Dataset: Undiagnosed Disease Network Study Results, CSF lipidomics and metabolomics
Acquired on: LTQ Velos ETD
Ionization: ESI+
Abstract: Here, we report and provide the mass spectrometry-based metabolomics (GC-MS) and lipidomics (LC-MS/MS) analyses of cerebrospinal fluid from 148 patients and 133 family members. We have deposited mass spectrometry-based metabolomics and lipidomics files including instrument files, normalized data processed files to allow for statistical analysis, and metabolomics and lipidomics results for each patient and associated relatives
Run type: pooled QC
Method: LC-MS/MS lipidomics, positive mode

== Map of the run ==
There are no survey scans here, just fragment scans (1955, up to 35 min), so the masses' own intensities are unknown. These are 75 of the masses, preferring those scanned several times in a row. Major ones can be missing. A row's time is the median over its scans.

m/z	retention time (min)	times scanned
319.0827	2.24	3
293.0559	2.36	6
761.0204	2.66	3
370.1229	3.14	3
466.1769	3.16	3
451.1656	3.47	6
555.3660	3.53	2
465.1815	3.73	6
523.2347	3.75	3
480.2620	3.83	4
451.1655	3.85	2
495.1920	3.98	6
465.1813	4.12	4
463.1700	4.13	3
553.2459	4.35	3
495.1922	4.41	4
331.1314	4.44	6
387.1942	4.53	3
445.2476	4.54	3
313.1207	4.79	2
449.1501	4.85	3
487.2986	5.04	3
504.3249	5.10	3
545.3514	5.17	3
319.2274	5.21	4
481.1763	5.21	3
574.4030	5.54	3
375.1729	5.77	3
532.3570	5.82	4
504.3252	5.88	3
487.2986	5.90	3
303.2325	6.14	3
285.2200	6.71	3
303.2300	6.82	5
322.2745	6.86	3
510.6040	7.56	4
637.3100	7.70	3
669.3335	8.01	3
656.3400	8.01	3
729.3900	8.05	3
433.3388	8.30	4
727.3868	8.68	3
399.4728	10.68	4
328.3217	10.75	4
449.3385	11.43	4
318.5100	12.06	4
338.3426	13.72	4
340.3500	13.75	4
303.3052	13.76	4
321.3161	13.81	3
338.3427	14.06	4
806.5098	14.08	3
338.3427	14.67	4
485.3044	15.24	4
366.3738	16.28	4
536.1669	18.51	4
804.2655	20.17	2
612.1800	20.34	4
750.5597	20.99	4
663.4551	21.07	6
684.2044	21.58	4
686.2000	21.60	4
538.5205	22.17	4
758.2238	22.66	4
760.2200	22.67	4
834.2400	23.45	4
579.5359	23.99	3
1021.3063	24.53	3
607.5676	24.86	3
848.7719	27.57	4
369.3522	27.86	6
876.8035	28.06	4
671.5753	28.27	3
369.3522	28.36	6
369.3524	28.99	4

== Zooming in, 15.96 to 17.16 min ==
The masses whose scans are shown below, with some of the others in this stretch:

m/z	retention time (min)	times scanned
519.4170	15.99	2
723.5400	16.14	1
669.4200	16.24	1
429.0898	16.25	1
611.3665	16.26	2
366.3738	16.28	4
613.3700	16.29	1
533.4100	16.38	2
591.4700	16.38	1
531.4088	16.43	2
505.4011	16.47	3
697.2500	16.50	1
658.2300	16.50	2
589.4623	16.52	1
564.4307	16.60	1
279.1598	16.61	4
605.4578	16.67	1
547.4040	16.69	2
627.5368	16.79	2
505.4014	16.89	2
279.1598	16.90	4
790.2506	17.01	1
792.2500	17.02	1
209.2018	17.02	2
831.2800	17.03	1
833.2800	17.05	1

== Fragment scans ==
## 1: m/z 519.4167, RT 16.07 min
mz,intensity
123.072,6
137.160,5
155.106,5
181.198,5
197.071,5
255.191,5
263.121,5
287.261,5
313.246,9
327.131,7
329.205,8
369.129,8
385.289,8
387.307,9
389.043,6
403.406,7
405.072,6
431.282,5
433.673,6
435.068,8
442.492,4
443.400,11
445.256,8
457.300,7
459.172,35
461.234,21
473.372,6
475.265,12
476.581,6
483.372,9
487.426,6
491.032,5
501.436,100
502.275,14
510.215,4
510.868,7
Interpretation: Best ion formula, uncertain: C31H55N2O4+. A better scan would help confirm this.

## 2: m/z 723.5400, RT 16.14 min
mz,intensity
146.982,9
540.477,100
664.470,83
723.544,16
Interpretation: A weak lead: SM 34:2;O2, C39H77N2O6P, [M+Na]+. Confidence 0.55.
Peak assignments:
723.544 precursor
664.470 C36H68NNaO6P+ loss of C3H9N
540.477 C34H63NNaO2+
146.982 C2H5NaO4P+

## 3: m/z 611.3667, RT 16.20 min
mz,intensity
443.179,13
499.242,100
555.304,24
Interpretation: Best ion formula, uncertain: C40H52O3P+. Confidence 0.66. Class: Benzene and substituted derivatives.
Chance of each structure for C40H51O3P [M+H]+:
0.10 CC(C)(C)c1ccc(OP(Oc2ccc(-c3ccccc3)cc2)Oc2ccc(C(C)(C)C)cc2C(C)(C)C)c(C(C)(C)C)c1 (in silico)
0.90 none of these
Peak assignments:
555.304 C36H44O3P+ loss of C4H8
499.242 C32H36O3P+
443.179 C28H28O3P+

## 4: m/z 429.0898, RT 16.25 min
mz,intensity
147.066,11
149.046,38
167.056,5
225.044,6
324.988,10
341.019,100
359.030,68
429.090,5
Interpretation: Reads as siloxane background ion. Confidence 0.95.

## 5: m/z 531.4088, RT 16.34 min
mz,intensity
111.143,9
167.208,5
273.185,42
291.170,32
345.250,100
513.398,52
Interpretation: Composition C30H59O5S+; not identified further. A better scan would help confirm this. Some main peaks are unassigned, so the spectrum may be mixed.

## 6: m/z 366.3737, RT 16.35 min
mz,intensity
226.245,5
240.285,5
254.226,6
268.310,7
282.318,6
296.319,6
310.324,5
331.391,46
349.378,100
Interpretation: Composition C24H48NO+; not identified further. A better scan would help confirm this. Some main peaks are unassigned, so the spectrum may be mixed.

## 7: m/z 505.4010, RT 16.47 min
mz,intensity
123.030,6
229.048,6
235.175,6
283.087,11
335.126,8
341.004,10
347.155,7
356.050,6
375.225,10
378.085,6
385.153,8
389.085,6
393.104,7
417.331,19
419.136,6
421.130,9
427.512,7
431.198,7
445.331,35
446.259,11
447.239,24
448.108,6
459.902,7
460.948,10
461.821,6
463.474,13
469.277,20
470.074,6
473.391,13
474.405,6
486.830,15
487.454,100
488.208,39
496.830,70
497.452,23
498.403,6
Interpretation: Best ion formula, uncertain: C30H53N2O4+. A better scan would help confirm this.

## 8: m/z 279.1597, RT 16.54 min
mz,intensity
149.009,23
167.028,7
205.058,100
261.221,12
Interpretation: Best ion formula, uncertain: C16H23O4+. Some main peaks are unassigned, so the spectrum may be mixed.

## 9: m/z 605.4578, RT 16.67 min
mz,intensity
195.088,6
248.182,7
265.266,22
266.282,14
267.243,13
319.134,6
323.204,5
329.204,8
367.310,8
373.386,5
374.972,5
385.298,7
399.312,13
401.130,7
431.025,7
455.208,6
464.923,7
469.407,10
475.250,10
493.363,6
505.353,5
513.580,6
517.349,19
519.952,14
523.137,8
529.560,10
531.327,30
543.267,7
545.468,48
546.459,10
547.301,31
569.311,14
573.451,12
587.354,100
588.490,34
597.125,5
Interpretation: Best ion formula, uncertain: C32H65N2O6S+. Another ion of the same compound would help confirm this.

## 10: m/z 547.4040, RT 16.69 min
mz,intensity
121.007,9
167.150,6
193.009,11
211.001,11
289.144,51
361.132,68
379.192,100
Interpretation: Best ion formula, uncertain: C30H59O6S+. A better scan would help confirm this. Some main peaks are unassigned, so the spectrum may be mixed.

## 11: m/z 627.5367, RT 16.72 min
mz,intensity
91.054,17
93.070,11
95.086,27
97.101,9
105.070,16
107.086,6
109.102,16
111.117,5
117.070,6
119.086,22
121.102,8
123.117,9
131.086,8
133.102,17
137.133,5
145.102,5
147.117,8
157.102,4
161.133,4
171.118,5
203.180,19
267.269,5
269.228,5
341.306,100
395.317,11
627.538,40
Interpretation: Best ion formula, uncertain: C41H71O4+.
Peak assignments:
627.538 precursor
395.317 C24H43O4+
341.306 C21H41O3+
269.228 C20H29+
267.269 C18H35O+
203.180 C15H23+
171.118 C13H15+
161.133 C12H17+
157.102 C12H13+
147.117 C11H15+
145.102 C11H13+
137.133 C10H17+
133.102 C10H13+
131.086 C10H11+
123.117 C9H15+
121.102 C9H13+
119.086 C9H11+
117.070 C9H9+
111.117 C8H15+
109.102 C8H13+
107.086 C8H11+
105.070 C8H9+
97.101 C7H13+
95.086 C7H11+
93.070 C7H9+
91.054 C7H7+

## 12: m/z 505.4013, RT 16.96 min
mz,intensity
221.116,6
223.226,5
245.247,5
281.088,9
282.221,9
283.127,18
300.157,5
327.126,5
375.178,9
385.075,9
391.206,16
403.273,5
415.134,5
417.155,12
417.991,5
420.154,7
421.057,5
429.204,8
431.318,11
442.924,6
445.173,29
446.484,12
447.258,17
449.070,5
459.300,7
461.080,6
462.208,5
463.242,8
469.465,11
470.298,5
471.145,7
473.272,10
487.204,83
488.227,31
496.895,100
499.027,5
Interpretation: Best ion formula, uncertain: C30H53N2O4+. A better scan would help confirm this.

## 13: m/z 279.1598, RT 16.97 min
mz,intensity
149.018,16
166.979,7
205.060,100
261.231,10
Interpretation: Composition C16H23O4+; not identified further. A better scan would help confirm this. Some main peaks are unassigned, so the spectrum may be mixed.

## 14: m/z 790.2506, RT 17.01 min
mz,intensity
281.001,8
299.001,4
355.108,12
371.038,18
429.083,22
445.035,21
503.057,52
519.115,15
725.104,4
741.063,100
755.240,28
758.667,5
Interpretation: Reads as siloxane background ion. A better scan would help confirm this. Confidence 0.93.

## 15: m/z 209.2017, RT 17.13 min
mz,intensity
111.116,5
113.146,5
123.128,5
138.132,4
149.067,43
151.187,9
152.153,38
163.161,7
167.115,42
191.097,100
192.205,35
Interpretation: Composition C13H25N2+; not identified further. A better scan would help confirm this.

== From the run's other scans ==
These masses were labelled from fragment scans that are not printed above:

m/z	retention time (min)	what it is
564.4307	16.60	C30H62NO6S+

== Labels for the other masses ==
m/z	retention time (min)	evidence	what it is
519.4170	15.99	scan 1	tentatively C31H55N2O4+
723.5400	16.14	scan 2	tentatively SM 34:2;O2, C39H77N2O6P [M+Na]+
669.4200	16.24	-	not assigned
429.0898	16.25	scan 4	probably a siloxane background ion
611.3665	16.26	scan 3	tentatively C40H52O3P+
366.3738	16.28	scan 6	probably C24H48NO+ (the spectrum may be mixed)
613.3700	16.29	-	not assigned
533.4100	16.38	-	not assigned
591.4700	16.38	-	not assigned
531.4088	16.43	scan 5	probably C30H59O5S+ (the spectrum may be mixed)
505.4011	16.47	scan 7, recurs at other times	tentatively C30H53N2O4+ (perhaps background, or a peak's tail)
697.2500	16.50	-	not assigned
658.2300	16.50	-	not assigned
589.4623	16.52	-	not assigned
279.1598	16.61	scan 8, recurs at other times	tentatively C16H23O4+ (the spectrum may be mixed) (perhaps background, or a peak's tail)
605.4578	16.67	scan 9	tentatively C32H65N2O6S+
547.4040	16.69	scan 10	tentatively C30H59O6S+ (the spectrum may be mixed)
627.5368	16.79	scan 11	tentatively C41H71O4+
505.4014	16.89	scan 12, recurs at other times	tentatively C30H53N2O4+ (perhaps background, or a peak's tail)
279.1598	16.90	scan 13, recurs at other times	probably C16H23O4+ (the spectrum may be mixed) (perhaps background, or a peak's tail)
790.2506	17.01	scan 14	probably a siloxane background ion
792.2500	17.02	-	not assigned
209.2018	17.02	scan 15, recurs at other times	probably C13H25N2+ (perhaps background, or a peak's tail)
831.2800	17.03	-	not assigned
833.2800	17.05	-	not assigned